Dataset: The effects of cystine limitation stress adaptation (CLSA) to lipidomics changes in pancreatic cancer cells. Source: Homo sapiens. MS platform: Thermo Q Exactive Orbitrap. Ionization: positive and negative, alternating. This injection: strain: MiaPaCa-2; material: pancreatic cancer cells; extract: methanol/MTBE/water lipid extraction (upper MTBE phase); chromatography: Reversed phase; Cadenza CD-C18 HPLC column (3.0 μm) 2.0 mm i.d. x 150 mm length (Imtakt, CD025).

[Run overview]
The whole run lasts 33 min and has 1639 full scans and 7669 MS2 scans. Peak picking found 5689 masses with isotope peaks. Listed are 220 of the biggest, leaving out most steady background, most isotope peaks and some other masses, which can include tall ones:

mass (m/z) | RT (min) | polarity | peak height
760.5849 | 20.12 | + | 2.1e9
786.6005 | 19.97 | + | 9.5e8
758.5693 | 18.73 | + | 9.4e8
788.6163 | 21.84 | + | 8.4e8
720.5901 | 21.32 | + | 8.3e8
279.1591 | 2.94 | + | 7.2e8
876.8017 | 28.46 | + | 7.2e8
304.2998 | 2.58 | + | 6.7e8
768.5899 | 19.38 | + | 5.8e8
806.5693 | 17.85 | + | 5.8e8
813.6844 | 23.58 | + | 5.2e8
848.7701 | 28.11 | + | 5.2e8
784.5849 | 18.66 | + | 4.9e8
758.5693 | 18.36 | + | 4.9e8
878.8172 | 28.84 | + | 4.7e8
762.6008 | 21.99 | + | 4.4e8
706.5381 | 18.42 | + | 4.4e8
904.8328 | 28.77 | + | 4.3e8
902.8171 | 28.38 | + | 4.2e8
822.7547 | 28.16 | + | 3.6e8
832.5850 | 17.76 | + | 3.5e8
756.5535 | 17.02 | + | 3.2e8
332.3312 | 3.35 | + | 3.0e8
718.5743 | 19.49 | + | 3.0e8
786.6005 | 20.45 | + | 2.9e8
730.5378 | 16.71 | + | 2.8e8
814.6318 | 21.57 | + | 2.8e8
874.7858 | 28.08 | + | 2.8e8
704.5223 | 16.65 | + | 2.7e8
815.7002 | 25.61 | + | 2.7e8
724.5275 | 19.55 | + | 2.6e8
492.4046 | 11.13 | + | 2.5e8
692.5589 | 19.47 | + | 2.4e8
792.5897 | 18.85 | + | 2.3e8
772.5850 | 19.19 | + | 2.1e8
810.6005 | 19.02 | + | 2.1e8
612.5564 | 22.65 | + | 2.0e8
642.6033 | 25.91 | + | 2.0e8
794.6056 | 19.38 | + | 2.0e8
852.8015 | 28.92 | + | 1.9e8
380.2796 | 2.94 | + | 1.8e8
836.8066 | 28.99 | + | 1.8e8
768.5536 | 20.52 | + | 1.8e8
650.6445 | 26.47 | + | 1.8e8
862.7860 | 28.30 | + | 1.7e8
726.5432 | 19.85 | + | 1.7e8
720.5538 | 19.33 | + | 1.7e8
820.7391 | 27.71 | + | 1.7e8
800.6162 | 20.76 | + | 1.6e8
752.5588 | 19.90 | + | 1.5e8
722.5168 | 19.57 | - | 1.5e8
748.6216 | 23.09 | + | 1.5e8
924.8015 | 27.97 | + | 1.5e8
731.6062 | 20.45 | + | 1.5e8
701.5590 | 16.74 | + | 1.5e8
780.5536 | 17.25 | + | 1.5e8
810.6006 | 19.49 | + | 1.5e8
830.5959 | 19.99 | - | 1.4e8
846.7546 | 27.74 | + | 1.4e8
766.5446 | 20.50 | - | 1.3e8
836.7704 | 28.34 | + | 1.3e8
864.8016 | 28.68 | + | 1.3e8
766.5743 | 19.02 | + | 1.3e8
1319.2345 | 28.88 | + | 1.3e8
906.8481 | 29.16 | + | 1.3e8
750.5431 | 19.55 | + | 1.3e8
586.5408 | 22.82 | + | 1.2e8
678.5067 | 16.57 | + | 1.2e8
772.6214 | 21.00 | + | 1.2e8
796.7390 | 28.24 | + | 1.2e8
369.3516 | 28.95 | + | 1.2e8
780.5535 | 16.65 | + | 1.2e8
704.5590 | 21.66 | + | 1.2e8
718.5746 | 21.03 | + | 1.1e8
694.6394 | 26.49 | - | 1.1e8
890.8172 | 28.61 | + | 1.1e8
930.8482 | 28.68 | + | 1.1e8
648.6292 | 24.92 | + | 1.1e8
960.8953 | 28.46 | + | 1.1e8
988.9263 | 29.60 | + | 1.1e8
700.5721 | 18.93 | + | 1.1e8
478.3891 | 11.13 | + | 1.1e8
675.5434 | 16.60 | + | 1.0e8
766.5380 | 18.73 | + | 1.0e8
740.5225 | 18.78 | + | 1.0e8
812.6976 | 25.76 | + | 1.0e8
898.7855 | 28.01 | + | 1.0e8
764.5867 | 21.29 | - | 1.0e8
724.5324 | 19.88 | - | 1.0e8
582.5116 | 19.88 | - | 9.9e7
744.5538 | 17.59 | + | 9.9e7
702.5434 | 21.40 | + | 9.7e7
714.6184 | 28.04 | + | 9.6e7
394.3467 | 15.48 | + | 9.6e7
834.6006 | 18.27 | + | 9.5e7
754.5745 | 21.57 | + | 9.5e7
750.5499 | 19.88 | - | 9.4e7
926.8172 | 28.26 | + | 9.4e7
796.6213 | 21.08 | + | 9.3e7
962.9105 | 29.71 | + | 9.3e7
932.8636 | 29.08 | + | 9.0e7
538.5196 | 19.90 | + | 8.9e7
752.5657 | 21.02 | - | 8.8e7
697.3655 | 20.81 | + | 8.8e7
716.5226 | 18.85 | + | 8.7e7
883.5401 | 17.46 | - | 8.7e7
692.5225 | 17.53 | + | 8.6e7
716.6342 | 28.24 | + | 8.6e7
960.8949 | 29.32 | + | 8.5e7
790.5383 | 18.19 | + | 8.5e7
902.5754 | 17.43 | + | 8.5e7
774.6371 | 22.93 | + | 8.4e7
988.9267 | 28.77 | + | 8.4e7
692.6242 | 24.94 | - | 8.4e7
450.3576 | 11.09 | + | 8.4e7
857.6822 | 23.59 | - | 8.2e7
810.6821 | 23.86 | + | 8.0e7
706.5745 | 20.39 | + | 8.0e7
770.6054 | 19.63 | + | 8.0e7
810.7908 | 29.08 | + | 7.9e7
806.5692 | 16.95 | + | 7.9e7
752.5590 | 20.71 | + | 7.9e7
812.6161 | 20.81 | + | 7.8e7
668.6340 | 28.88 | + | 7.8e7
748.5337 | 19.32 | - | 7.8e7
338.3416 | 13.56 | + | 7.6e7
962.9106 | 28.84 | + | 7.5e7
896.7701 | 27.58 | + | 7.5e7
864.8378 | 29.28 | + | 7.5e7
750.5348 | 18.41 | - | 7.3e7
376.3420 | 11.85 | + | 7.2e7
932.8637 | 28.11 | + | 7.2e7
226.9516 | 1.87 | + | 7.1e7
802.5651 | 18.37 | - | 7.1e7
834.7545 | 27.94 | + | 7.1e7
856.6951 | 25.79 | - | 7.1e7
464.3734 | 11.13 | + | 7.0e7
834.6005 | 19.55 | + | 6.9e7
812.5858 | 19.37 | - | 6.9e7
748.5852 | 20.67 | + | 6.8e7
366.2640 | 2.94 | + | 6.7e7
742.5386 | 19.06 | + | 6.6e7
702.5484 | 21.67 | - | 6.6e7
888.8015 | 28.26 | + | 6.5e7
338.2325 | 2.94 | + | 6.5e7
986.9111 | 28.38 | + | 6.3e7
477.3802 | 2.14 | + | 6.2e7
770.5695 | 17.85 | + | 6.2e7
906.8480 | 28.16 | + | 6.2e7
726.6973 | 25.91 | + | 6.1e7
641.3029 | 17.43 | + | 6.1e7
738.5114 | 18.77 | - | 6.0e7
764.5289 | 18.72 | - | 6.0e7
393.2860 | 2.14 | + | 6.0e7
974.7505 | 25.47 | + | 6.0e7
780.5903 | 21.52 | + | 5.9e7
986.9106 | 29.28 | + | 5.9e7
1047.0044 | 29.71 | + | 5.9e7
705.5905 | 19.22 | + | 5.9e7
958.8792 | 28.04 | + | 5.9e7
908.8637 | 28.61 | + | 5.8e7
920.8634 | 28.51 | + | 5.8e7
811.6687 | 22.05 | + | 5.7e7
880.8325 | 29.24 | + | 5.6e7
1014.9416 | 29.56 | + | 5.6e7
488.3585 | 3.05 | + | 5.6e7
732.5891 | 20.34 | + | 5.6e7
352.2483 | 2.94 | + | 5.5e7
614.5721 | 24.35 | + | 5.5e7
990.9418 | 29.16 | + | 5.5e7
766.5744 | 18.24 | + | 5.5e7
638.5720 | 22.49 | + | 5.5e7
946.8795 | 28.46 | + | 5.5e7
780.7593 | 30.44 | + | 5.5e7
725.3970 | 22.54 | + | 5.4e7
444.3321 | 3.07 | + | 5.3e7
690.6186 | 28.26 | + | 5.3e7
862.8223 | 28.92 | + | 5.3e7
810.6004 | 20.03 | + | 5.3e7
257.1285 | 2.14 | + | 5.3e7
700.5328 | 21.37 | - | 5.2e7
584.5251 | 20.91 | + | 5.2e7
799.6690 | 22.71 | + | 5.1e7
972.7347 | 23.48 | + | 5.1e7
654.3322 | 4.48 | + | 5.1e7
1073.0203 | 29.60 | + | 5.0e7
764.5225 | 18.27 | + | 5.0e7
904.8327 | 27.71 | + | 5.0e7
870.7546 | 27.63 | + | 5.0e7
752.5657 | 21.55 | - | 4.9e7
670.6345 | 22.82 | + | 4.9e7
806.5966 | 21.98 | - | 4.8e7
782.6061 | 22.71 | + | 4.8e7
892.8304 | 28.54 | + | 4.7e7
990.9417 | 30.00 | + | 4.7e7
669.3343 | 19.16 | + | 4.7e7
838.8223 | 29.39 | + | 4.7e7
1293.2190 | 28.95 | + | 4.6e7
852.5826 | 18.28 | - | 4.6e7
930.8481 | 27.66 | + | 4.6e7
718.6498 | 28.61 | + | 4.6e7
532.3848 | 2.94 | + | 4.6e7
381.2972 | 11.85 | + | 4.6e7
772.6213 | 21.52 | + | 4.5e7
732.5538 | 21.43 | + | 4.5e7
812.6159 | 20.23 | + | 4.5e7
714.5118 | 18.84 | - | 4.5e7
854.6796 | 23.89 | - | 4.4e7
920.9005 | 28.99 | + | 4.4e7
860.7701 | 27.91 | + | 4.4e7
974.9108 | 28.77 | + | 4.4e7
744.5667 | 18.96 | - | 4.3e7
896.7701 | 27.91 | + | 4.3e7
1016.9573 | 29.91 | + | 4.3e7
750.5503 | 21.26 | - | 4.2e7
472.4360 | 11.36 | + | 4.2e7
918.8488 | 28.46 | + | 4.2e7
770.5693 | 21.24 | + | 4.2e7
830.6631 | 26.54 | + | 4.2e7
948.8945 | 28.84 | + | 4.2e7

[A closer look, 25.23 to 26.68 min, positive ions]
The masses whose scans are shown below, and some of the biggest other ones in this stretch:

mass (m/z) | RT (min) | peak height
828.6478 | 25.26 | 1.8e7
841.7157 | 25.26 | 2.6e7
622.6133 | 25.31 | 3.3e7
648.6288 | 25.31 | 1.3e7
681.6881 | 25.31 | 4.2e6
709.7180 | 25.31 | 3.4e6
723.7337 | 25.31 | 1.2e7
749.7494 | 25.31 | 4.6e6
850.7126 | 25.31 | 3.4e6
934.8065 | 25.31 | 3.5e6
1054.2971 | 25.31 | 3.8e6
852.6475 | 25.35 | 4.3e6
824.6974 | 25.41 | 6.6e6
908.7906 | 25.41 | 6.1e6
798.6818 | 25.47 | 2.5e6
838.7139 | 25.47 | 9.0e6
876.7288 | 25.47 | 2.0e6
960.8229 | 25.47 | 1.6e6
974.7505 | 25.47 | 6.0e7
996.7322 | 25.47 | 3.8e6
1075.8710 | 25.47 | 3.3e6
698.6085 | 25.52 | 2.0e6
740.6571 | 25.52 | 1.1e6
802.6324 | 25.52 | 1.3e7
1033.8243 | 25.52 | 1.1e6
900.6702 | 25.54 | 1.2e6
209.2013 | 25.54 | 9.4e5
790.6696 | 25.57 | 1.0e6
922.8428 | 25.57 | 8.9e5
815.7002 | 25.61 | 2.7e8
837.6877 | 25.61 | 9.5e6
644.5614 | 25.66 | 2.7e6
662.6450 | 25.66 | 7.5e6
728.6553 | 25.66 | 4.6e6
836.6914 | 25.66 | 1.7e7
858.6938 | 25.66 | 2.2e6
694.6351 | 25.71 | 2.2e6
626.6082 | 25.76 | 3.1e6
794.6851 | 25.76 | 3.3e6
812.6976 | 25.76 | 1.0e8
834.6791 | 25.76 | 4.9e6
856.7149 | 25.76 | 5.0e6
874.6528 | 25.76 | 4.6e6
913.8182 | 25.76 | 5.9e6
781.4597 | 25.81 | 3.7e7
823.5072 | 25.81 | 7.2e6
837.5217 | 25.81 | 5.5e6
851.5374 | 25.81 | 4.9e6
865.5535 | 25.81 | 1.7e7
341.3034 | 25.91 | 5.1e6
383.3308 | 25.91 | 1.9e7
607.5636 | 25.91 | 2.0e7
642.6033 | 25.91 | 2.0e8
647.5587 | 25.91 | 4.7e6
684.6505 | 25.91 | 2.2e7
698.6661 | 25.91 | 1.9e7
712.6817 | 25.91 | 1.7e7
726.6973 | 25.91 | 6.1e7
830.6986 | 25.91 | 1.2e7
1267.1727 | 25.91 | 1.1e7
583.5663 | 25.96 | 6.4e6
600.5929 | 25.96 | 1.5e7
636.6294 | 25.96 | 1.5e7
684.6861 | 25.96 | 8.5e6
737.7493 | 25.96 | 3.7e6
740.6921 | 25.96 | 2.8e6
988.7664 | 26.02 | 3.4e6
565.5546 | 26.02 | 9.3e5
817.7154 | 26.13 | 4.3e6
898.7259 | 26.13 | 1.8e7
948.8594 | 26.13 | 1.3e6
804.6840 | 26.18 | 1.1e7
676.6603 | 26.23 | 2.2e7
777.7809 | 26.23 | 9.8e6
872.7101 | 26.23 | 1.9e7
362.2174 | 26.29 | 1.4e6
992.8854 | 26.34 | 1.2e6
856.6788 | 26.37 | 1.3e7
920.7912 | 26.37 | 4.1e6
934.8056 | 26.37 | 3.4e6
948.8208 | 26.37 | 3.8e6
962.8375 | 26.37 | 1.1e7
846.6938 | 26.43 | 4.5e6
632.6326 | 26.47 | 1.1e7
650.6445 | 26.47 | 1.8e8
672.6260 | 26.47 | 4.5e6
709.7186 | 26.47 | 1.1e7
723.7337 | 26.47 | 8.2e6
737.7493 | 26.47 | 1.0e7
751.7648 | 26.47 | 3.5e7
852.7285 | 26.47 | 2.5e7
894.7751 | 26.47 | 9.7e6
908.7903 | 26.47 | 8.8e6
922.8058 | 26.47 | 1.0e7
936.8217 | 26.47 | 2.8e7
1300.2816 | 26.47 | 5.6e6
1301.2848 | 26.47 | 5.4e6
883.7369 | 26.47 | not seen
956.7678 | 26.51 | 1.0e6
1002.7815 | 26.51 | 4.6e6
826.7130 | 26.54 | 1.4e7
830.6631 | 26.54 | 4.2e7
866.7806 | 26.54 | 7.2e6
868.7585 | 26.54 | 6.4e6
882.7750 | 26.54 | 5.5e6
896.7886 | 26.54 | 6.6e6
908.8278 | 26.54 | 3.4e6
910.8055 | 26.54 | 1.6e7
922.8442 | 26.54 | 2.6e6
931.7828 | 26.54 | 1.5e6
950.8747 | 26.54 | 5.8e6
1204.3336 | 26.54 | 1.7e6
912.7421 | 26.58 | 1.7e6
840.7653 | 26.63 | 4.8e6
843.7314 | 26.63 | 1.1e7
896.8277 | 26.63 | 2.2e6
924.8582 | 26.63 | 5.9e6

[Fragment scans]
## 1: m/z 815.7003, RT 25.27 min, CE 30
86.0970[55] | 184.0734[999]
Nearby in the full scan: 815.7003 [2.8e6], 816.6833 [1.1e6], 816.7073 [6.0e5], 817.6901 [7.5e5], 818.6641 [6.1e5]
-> Level 3: SM 42:1;O2 | C47H95N2O6P | [M+H]+.
Annotated peaks: 86.0970 = C5H12N+ | 184.0734 = C5H15NO4P+

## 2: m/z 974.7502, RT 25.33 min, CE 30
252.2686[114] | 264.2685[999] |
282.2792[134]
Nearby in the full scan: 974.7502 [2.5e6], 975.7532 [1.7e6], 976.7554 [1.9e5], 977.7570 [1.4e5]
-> Ion C54H104NO13+, likely [M+H]+ of C54H103NO13; structure open. Class: Sphingolipids.
Annotated peaks: 252.2686 = C17H34N+ | 264.2685 = C18H34N+ | 282.2792 = C18H36NO+

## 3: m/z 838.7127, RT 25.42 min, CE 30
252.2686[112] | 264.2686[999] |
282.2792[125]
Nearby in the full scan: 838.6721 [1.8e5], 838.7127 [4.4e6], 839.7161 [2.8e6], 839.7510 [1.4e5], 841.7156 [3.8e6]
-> Level 3: HexCer 18:1;O2/26:1 | C50H95NO8 | [M+H]+. Double-bond positions are not determined.
Annotated peaks: 252.2686 = C17H34N+ | 264.2686 = C18H34N+ | 282.2792 = C18H36NO+

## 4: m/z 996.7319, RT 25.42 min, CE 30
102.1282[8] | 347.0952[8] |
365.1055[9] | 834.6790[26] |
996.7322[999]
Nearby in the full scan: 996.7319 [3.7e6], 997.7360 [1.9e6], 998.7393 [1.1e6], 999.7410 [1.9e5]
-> Elutes with scan 2, and together they fit one molecule, C54H103NO13, as [M+H]+ there and [M+Na]+ here. Lipid Hex2Cer 42:1;O2 (C54H103NO13, [M+Na]+); chains and positions are not fixed.
Annotated peaks: 102.1282 = C6H16N+ | 347.0952 = C12H20NaO10+ | 365.1055 = C12H22NaO11+ | 834.6790 = C48H93NNaO8+ (C6H10O5 lost) | 996.7322 = C54H103NNaO13+ (precursor)

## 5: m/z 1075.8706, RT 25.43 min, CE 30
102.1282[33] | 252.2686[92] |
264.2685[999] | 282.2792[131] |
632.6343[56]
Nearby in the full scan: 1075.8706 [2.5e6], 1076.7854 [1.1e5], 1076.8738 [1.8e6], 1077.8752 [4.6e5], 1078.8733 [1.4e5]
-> Lipid Hex2Cer 48:1;O2 (C60H115NO13, [M+NH4]+); chains and positions are not fixed.
Annotated peaks: 252.2686 = C17H34N+ | 264.2685 = C18H34N+ | 282.2792 = C18H36NO+ | 632.6343 = C42H82NO2+

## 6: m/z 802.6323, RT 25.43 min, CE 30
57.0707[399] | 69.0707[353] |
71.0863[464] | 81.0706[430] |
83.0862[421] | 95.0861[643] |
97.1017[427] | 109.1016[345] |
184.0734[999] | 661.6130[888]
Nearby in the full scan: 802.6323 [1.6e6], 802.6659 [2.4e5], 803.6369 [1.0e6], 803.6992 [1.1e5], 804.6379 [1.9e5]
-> Composition C45H89NO8P+; not identified further.
Annotated peaks: 57.0707 = C4H9+ | 69.0707 = C5H9+ | 71.0863 = C5H11+ | 81.0706 = C6H9+ | 83.0862 = C6H11+ | 95.0861 = C7H11+ | 97.1017 = C7H13+ | 109.1016 = C8H13+ | 184.0734 = C5H15NO4P+ | 661.6130 = C43H81O4+ (C2H8NO4P lost)

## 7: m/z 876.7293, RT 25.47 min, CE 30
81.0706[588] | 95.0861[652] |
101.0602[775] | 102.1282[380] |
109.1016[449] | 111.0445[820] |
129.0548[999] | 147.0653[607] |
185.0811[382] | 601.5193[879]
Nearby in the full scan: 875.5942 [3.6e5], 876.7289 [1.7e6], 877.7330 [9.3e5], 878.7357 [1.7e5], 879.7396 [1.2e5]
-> Small ions: 129.0548 C6H9O3+, 111.0445 C6H7O2+, 109.1016 C8H13+, 102.1282 C6H16N+, 101.0602 C5H9O2+, 95.0861 C7H11+, 81.0706 C6H9+. No confident formula. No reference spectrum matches.

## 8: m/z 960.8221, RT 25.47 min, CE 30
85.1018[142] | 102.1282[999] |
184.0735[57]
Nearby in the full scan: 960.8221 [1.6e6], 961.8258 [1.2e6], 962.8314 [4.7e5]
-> Small ions: 102.1282 C6H16N+, 85.1018 C6H13+. No confident formula. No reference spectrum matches.

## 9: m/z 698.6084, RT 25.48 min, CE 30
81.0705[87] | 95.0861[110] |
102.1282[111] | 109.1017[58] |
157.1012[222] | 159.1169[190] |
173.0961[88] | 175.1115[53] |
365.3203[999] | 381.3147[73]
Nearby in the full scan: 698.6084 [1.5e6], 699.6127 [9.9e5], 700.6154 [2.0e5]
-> Ion C45H80NO4+, likely [M+NH4]+ of C45H76O4; structure open. Class: Steroids and steroid derivatives.
Ranked candidates for C45H76O4 [M+NH4]+: CCCCCC=CCC=CCCCCCCCC(=O)OC1CCC2(C)C(=CC(OO)C3C2CCC2(C)C(C(C)CCCC(C)C)CCC32)C1, p=7% | something else, p=93%
Annotated peaks: 81.0705 = C6H9+ | 95.0861 = C7H11+ | 109.1017 = C8H13+ | 157.1012 = C12H13+ | 159.1169 = C12H15+ | 173.0961 = C12H13O+ | 175.1115 = C12H15O+ | 365.3203 = C27H41+ | 381.3147 = C27H41O+

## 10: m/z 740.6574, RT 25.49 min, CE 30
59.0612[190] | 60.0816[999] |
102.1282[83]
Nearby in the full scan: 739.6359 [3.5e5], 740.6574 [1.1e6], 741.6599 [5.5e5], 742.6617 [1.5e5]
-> Small ions: 102.1282 C6H16N+, 60.0816 C3H10N+, 59.0612 C2H7N2+. No confident formula. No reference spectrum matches.

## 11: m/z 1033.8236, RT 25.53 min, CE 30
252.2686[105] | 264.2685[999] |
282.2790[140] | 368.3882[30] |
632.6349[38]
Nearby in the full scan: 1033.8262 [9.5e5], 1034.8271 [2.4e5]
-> Ion C57H113N2O13+, likely [M+NH4]+ of C57H109NO13; structure open. Class: Sphingolipids.
Annotated peaks: 252.2686 = C17H34N+ | 264.2685 = C18H34N+ | 282.2790 = C18H36NO+

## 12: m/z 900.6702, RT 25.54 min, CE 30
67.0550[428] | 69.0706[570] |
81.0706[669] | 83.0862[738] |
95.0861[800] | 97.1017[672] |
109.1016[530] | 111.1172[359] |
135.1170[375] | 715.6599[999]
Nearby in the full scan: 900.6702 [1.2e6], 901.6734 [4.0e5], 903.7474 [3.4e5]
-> Lipid: PS 44:2 (C50H94NO10P, [M+H]+). Sum composition; the individual chains are not resolved.
Annotated peaks: 67.0550 = C5H7+ | 69.0706 = C5H9+ | 81.0706 = C6H9+ | 83.0862 = C6H11+ | 95.0861 = C7H11+ | 97.1017 = C7H13+ | 109.1016 = C8H13+ | 111.1172 = C8H15+ | 135.1170 = C10H15+ | 715.6599 = C47H87O4+ (C3H8NO6P lost)

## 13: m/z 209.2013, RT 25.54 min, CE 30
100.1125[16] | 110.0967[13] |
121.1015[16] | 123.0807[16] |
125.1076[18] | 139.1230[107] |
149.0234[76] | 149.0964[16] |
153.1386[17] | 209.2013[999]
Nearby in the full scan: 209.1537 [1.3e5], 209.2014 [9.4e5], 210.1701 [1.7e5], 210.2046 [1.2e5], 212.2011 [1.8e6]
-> Tentative composition C13H25N2+.
Annotated peaks: 100.1125 = C6H14N+ (C7H11N lost) | 110.0967 = C7H12N+ (C6H13N lost) | 121.1015 = C9H13+ (C4H12N2 lost) | 125.1076 = C7H13N2+ (C6H12 lost) | 139.1230 = C8H15N2+ (C5H10 lost) | 153.1386 = C9H17N2+ (C4H8 lost) | 209.2013 = C13H25N2+ (precursor)

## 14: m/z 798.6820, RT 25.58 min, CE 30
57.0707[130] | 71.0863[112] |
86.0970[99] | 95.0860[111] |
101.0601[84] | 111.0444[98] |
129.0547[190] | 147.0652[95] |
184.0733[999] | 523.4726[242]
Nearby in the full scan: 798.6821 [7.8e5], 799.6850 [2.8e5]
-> Small ions: 129.0547 C6H9O3+, 111.0444 C6H7O2+, 101.0601 C5H9O2+, 95.0860 C7H11+, 86.0970 C5H12N+, 71.0863 C5H11+, 57.0707 C4H9+. No confident formula. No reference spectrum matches.

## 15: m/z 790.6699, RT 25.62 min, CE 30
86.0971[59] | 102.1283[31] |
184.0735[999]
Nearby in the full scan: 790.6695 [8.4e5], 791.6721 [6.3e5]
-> Level 3: PC O-37:0 | C45H92NO7P | [M+H]+.
Annotated peaks: 86.0971 = C5H12N+ | 184.0735 = C5H15NO4P+

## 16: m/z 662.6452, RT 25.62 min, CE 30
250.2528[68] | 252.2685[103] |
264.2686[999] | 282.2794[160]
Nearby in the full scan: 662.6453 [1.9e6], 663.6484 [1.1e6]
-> The fragments point to ceramide: Cer 18:1;O2/25:1, C43H83NO3, [M+H]+. Double-bond positions are not determined.
Annotated peaks: 250.2528 = C17H32N+ | 252.2685 = C17H34N+ | 264.2686 = C18H34N+ | 282.2794 = C18H36NO+

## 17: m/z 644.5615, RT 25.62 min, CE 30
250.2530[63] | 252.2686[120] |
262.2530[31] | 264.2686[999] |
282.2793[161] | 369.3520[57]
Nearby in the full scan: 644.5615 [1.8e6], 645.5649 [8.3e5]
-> Tentative composition C41H74NO4+.
Annotated peaks: 250.2530 = C17H32N+ | 252.2686 = C17H34N+ | 264.2686 = C18H34N+ | 282.2793 = C18H36NO+ | 369.3520 = C27H45+

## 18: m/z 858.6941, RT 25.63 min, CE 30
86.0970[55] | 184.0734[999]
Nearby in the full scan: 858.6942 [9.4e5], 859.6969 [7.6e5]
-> phosphatidylcholine; PC 41:1; C49H96NO8P; [M+H]+.
Annotated peaks: 86.0970 = C5H12N+ | 184.0734 = C5H15NO4P+

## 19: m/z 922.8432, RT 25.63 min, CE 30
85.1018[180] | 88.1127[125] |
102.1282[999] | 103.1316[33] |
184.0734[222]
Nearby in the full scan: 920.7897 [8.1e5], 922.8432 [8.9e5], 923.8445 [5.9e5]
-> Small ions: 102.1282 C6H16N+, 88.1127 C5H14N+, 85.1018 C6H13+. No confident formula. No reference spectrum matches.

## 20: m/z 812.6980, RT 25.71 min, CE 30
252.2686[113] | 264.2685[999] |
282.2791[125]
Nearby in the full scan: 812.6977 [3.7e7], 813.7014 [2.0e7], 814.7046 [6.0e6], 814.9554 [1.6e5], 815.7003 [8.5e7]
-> Fragments are those of a hexosylceramide. Mass fits HexCer 18:1;O2/24:0, C48H93NO8, as [M+H]+. Double-bond positions are not determined.
Annotated peaks: 252.2686 = C17H34N+ | 264.2685 = C18H34N+ | 282.2791 = C18H36NO+

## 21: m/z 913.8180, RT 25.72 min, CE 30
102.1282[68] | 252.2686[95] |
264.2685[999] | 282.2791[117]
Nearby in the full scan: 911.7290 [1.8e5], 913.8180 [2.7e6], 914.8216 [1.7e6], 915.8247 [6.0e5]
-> Lipid HexCer 48:1;O2 (C54H105NO8, [M+NH4]+); chains and positions are not fixed.
Annotated peaks: 102.1282 = C6H16N+ | 252.2686 = C17H34N+ | 264.2685 = C18H34N+ | 282.2791 = C18H36NO+

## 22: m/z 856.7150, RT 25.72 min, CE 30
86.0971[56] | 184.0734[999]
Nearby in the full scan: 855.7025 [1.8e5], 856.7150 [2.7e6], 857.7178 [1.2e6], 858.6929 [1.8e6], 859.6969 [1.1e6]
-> Level 3: PC O-42:2 | C50H98NO7P | [M+H]+.
Annotated peaks: 86.0971 = C5H12N+ | 184.0734 = C5H15NO4P+

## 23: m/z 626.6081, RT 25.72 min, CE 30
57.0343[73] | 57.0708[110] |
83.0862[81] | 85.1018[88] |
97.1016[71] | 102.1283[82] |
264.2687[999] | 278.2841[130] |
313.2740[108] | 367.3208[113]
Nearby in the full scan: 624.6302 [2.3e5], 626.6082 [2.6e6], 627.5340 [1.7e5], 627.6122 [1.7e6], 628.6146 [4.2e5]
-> Ranked ion formulas (unconfirmed): C39H80NO4+, score 0.83. Assuming C39H80NO4+: assigned ions: 313.2740 C19H37O3+, 278.2841 C19H36N+, 264.2687 C18H34N+, 97.1016 C7H13+, 85.1018 C6H13+, 83.0862 C6H11+, 57.0708 C4H9+, 57.0343 C3H5O+. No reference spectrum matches.

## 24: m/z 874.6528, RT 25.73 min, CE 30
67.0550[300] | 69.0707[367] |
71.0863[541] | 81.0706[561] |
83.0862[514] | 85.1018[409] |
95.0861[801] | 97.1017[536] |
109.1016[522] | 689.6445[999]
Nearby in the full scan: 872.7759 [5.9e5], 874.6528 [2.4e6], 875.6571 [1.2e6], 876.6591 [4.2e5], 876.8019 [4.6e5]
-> phosphatidylserine; PS 42:1; C48H92NO10P; [M+H]+. Sum composition; the individual chains are not resolved.
Annotated peaks: 67.0550 = C5H7+ | 69.0707 = C5H9+ | 71.0863 = C5H11+ | 81.0706 = C6H9+ | 83.0862 = C6H11+ | 85.1018 = C6H13+ | 95.0861 = C7H11+ | 97.1017 = C7H13+ | 109.1016 = C8H13+ | 689.6445 = C45H85O4+ (C3H8NO6P lost)

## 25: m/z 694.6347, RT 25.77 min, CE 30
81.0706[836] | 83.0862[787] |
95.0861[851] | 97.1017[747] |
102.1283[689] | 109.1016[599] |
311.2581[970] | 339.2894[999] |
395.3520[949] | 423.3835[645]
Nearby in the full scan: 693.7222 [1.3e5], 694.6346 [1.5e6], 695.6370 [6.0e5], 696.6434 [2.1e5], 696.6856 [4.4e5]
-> Composition C43H84NO5+; not identified further. Class: Glycerolipids.
Annotated peaks: 81.0706 = C6H9+ | 83.0862 = C6H11+ | 95.0861 = C7H11+ | 97.1017 = C7H13+ | 109.1016 = C8H13+ | 311.2581 = C19H35O3+ | 339.2894 = C21H39O3+ | 395.3520 = C25H47O3+ | 423.3835 = C27H51O3+

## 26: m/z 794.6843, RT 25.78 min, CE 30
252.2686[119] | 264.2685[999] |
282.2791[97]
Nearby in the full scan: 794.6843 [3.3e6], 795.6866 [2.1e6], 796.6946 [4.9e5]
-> Ion C48H92NO7+, likely [M+H-H2O]+ of C48H93NO8; structure open. Class: Sphingolipids.
Annotated peaks: 252.2686 = C17H34N+ | 264.2685 = C18H34N+ | 282.2791 = C18H36NO+

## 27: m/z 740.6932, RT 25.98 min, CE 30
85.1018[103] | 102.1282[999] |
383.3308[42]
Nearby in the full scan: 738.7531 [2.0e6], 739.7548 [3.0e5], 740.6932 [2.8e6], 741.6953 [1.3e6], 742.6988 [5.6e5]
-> Ranked ion formulas (unconfirmed): C49H90NO3+, score 0.90. Assuming C49H90NO3+: fragment formulas: 383.3308 C27H43O+, 85.1018 C6H13+. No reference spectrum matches.

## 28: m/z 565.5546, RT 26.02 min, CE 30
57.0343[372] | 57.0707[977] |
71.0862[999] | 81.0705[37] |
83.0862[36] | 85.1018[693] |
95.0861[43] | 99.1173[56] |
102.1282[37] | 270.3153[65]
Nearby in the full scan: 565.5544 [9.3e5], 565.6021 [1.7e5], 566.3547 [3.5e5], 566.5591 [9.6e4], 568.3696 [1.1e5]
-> Tentative composition C37H73O3+. Another ion of the same compound would help confirm this.
Annotated peaks: 57.0343 = C3H5O+ | 57.0707 = C4H9+ | 71.0862 = C5H11+ | 85.1018 = C6H13+ | 95.0861 = C7H11+ | 99.1173 = C7H15+

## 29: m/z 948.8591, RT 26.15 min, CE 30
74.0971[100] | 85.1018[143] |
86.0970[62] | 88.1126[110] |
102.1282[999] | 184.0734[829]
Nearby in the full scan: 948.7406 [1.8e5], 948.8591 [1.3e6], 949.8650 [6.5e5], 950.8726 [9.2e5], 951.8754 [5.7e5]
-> Small ions: 102.1282 C6H16N+, 88.1126 C5H14N+, 86.0970 C5H12N+, 85.1018 C6H13+, 74.0971 C4H12N+. No confident formula. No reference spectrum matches.

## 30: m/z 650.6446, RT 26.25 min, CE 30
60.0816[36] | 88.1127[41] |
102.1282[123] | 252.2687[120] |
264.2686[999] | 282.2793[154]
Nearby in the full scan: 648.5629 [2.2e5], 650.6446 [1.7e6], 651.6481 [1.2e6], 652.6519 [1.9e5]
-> Lipid: Cer 18:1;O2/24:0 (C42H83NO3, [M+H]+). Double-bond positions are not determined.
Annotated peaks: 88.1127 = C5H14N+ | 102.1282 = C6H16N+ | 252.2687 = C17H34N+ | 264.2686 = C18H34N+ | 282.2793 = C18H36NO+

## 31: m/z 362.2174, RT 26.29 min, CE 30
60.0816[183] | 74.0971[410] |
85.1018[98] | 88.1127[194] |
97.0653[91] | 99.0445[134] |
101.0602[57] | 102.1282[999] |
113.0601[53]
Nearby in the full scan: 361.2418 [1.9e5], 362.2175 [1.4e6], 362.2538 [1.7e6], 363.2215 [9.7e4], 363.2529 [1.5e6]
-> Tentative composition C17H32NO7+. The spectrum may be mixed.
Annotated peaks: 85.1018 = C6H13+ | 97.0653 = C6H9O+ | 99.0445 = C5H7O2+ | 101.0602 = C5H9O2+ | 113.0601 = C6H9O2+

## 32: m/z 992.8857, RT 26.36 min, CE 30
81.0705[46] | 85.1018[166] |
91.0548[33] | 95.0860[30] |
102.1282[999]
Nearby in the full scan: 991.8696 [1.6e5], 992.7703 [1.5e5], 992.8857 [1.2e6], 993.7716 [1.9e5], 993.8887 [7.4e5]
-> Small ions: 102.1282 C6H16N+, 85.1018 C6H13+. No confident formula. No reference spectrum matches.

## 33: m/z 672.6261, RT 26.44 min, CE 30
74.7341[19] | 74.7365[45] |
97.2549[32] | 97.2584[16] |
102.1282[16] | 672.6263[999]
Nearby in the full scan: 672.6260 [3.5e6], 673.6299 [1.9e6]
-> Comes out with scan 30, and the two masses fit one molecule, C42H83NO3, as [M+H]+ there and [M+Na]+ here. The ion is then C42H83NNaO3+.

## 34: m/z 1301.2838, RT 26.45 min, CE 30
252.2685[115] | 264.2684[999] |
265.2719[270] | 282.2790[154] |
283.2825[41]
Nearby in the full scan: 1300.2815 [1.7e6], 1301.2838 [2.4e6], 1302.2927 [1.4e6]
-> Composition C84H167N2O6+; not identified further. The selected precursor is its M+1 isotope peak.

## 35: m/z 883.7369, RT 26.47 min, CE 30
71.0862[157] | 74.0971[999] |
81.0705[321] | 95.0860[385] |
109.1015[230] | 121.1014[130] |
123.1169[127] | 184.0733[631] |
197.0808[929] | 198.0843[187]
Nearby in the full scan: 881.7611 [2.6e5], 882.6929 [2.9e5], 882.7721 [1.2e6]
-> Small ions: 123.1169 C9H15+, 121.1014 C9H13+, 109.1015 C8H13+, 95.0860 C7H11+, 81.0705 C6H9+, 74.0971 C4H12N+, 71.0862 C5H11+. No confident formula. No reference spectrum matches.

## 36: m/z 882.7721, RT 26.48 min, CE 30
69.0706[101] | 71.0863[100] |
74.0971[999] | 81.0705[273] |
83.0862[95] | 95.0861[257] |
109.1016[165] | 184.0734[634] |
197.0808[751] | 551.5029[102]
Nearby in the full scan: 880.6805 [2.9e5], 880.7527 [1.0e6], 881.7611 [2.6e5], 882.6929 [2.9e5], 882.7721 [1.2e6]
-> Small ions: 109.1016 C8H13+, 95.0861 C7H11+, 83.0862 C6H11+, 81.0705 C6H9+, 74.0971 C4H12N+, 71.0863 C5H11+, 69.0706 C5H9+. No confident formula. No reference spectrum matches.

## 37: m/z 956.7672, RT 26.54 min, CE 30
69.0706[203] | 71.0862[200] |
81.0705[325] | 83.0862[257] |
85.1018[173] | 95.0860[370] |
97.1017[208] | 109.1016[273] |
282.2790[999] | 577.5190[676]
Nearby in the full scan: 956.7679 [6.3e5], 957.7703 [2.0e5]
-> Tentative composition C55H107NO9P+.
Ranked candidates for C55H106NO9P [M+H]+: CCCCCCCCC=CCCCCCCCC(=O)OC(COC(=O)CCCCCCCCCCCCCCC)COP(=O)(O)OCCNC(=O)CCCCCCCCCCCCCCC, p=22% | CCCCCCCCC=CCCCCCCCC(=O)OCC(COP(=O)(O)OCCNC(=O)CCCCCCCCCCCCCCC)OC(=O)CCCCCCCCCCCCCCC, p=12% | something else, p=66%
Annotated peaks: 69.0706 = C5H9+ | 71.0862 = C5H11+ | 81.0705 = C6H9+ | 83.0862 = C6H11+ | 85.1018 = C6H13+ | 95.0860 = C7H11+ | 97.1017 = C7H13+ | 109.1016 = C8H13+ | 282.2790 = C18H36NO+ | 577.5190 = C37H69O4+

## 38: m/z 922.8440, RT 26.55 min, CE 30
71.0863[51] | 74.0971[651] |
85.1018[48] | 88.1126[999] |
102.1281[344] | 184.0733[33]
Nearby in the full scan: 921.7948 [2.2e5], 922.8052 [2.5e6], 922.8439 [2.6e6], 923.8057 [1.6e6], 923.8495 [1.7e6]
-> Small ions: 102.1281 C6H16N+, 88.1126 C5H14N+, 74.0971 C4H12N+, 71.0863 C5H11+. No confident formula. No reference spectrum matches.

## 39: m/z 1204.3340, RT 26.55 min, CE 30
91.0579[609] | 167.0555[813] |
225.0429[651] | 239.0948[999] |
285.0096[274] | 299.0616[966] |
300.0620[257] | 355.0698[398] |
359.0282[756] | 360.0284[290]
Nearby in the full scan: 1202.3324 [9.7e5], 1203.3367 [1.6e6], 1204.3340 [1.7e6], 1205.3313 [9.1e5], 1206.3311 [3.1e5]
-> Reads as siloxane background ion.

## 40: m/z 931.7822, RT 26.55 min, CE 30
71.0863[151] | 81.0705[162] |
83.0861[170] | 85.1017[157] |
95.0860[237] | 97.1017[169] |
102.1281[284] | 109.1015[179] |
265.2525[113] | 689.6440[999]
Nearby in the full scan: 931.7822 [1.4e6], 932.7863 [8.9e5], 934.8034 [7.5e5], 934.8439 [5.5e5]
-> Likely the lipid PE 48:1 (C53H104NO8P, [M+NH4]+).
Annotated peaks: 71.0863 = C5H11+ | 81.0705 = C6H9+ | 83.0861 = C6H11+ | 85.1017 = C6H13+ | 95.0860 = C7H11+ | 97.1017 = C7H13+ | 102.1281 = C6H16N+ | 109.1015 = C8H13+ | 265.2525 = C18H33O+

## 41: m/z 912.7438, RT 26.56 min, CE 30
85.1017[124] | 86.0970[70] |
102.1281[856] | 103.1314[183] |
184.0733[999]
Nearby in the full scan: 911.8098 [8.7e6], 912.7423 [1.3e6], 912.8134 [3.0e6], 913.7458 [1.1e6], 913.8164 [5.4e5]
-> Small ions: 102.1281 C6H16N+, 86.0970 C5H12N+, 85.1017 C6H13+. No confident formula. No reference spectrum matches. The spectrum may be mixed.

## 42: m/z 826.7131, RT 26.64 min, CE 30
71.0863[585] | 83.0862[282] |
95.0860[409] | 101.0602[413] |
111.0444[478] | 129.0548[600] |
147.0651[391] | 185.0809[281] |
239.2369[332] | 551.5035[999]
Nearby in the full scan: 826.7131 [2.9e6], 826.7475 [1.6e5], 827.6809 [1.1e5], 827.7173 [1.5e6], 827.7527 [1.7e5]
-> Tentative composition C49H96NO8+.
Annotated peaks: 71.0863 = C5H11+ | 83.0862 = C6H11+ | 95.0860 = C7H11+ | 101.0602 = C5H9O2+ | 111.0444 = C6H7O2+ | 129.0548 = C6H9O3+ | 147.0651 = C6H11O4+ | 185.0809 = C9H13O4+ | 239.2369 = C16H31O+ | 551.5035 = C35H67O4+

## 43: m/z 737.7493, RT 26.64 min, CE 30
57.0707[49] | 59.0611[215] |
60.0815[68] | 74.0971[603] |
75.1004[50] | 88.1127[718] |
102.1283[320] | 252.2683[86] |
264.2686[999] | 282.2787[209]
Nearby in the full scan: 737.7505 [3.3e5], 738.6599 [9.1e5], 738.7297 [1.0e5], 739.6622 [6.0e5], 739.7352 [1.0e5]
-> Ranked ion formulas (unconfirmed): C47H97N2O3+, score 0.73. The first would be C47H96N2O3 as [M+H]+. Assuming C47H97N2O3+: fragments: 282.2787 C18H36NO+, 264.2686 C18H34N+, 252.2683 C17H34N+, 102.1283 C6H16N+, 88.1127 C5H14N+, 74.0971 C4H12N+, 60.0815 C3H10N+, 59.0611 C2H7N2+, 57.0707 C4H9+. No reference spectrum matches.

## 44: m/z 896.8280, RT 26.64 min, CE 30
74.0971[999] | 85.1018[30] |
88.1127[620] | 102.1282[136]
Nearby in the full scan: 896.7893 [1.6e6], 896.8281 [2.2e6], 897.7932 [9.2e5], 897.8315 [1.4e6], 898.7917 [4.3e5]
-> Small ions: 102.1282 C6H16N+, 88.1127 C5H14N+, 74.0971 C4H12N+. No confident formula. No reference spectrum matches.

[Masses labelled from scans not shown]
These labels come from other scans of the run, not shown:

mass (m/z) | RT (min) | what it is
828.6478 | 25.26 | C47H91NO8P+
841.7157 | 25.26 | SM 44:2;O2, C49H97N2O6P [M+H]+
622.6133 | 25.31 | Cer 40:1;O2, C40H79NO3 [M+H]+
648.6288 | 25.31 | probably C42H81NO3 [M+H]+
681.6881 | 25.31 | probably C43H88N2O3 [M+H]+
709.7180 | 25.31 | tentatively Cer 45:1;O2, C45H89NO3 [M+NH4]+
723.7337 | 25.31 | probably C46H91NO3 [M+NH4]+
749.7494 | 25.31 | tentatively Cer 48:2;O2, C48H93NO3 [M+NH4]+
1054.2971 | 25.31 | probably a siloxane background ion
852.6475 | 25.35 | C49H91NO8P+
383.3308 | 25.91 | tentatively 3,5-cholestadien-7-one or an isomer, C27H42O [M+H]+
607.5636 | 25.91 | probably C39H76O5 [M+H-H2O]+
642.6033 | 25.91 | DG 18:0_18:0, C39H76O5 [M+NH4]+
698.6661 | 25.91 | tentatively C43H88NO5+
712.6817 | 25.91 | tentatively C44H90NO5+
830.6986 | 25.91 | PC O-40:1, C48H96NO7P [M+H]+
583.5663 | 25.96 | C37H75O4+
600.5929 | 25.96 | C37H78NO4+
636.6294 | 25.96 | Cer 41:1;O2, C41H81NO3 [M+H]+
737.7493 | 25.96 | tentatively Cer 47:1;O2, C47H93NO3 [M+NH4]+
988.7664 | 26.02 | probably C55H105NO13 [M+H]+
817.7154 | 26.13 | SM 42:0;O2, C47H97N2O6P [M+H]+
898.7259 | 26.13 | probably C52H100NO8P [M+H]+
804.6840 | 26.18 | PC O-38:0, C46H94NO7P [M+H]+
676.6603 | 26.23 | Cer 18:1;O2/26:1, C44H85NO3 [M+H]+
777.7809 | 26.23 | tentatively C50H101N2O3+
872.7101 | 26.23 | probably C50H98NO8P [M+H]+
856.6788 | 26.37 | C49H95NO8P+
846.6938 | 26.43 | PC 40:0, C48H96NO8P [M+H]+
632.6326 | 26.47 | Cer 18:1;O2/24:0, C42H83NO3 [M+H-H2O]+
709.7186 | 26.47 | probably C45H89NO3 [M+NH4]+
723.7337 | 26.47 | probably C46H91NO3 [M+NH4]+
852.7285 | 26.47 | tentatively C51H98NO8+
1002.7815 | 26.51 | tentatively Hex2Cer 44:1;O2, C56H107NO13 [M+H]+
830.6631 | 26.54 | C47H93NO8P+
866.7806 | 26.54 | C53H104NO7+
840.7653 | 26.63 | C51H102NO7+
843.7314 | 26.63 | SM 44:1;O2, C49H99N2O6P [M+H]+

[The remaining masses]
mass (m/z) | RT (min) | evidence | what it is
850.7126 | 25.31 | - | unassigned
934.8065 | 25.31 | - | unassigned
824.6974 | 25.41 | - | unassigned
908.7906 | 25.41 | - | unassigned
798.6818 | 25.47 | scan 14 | unassigned
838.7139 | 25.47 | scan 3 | HexCer 18:1;O2/26:1, C50H95NO8 [M+H]+
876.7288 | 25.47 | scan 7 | unassigned
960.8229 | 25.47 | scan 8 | unassigned
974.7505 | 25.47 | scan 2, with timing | probably [M+H]+ of the molecule that gives 996.7322 (Hex2Cer 42:1;O2)
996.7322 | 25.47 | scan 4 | Hex2Cer 42:1;O2, C54H103NO13 [M+Na]+
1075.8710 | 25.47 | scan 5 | Hex2Cer 48:1;O2, C60H115NO13 [M+NH4]+
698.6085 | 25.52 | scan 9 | probably C45H76O4 [M+NH4]+
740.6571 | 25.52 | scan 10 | unassigned
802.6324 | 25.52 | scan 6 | C45H89NO8P+
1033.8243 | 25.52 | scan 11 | probably C57H109NO13 [M+NH4]+
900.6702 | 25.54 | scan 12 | PS 44:2, C50H94NO10P [M+H]+
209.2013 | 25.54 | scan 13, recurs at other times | tentatively C13H25N2+ (perhaps background, or a peak's tail)
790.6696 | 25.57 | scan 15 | PC O-37:0, C45H92NO7P [M+H]+
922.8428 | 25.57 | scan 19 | unassigned
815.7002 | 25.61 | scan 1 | SM 42:1;O2, C47H95N2O6P [M+H]+
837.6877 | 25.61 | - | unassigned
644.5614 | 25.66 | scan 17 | tentatively C41H74NO4+
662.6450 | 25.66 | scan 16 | Cer 18:1;O2/25:1, C43H83NO3 [M+H]+
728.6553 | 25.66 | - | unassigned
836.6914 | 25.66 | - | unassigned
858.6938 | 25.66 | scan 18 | PC 41:1, C49H96NO8P [M+H]+
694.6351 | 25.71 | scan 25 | C43H84NO5+
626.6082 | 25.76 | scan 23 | unassigned
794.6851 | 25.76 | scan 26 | probably C48H93NO8 [M+H-H2O]+
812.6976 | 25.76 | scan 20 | HexCer 18:1;O2/24:0, C48H93NO8 [M+H]+
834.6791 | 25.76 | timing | probably [M+Na]+ of the molecule that gives 812.6976 (HexCer 18:1;O2/24:0)
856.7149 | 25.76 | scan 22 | PC O-42:2, C50H98NO7P [M+H]+
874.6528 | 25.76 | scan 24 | PS 42:1, C48H92NO10P [M+H]+
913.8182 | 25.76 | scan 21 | HexCer 48:1;O2, C54H105NO8 [M+NH4]+
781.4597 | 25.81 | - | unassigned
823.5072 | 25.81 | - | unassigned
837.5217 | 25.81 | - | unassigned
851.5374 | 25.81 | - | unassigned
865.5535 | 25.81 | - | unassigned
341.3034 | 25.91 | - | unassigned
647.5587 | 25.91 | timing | probably [M+Na]+ of the molecule that gives 642.6033 (DG 18:0_18:0)
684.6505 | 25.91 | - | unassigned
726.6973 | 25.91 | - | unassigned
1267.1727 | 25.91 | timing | probably [2M+NH4]+ of the molecule that gives 642.6033 (DG 18:0_18:0)
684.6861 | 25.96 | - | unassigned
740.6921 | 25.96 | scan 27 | unassigned
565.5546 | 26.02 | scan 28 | tentatively C37H73O3+
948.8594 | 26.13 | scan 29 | unassigned
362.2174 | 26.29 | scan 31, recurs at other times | tentatively C17H32NO7+ (the spectrum may be mixed) (perhaps background, or a peak's tail)
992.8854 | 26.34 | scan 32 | unassigned
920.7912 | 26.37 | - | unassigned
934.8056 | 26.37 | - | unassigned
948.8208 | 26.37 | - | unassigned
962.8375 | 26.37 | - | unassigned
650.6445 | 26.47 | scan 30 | Cer 18:1;O2/24:0, C42H83NO3 [M+H]+
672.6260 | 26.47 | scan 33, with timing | probably [M+Na]+ of the molecule that gives 650.6445 (Cer 18:1;O2/24:0)
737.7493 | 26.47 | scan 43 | unassigned
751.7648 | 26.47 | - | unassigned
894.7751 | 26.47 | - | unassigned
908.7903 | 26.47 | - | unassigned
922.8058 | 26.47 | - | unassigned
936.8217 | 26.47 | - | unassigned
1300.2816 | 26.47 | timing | probably [2M+H]+ of the molecule that gives 650.6445 (Cer 18:1;O2/24:0)
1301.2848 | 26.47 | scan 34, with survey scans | probably an isotope peak of 1300.2816
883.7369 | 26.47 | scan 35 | unassigned
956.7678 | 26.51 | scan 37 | tentatively C55H107NO9P+
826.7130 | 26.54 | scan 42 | tentatively C49H96NO8+
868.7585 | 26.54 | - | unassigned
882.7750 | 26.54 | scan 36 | unassigned
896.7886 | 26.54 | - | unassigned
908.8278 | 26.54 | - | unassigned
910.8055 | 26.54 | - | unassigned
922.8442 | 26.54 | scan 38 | unassigned
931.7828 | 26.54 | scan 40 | likely PE 48:1, C53H104NO8P [M+NH4]+
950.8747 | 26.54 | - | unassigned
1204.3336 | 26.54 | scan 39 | probably a siloxane background ion
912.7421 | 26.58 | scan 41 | unassigned
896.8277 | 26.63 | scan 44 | unassigned
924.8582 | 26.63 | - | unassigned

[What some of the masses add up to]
- At 25.47 min, 2 masses probably come from one molecule, Hex2Cer 42:1;O2 (C54H103NO13): 996.7322 [M+Na]+ and 974.7505 [M+H]+.
- At 25.76 min, 2 masses probably come from one molecule, HexCer 18:1;O2/24:0 (C48H93NO8): 812.6976 [M+H]+ and 834.6791 [M+Na]+.
- At 25.91 min, 3 masses probably come from one molecule, DG 18:0_18:0 (C39H76O5): 642.6033 [M+NH4]+, 647.5587 [M+Na]+ and 1267.1727 [2M+NH4]+.
- At 26.47 min, 3 masses probably come from one molecule, Cer 18:1;O2/24:0 (C42H83NO3): 650.6445 [M+H]+, 672.6260 [M+Na]+ and 1300.2816 [2M+H]+.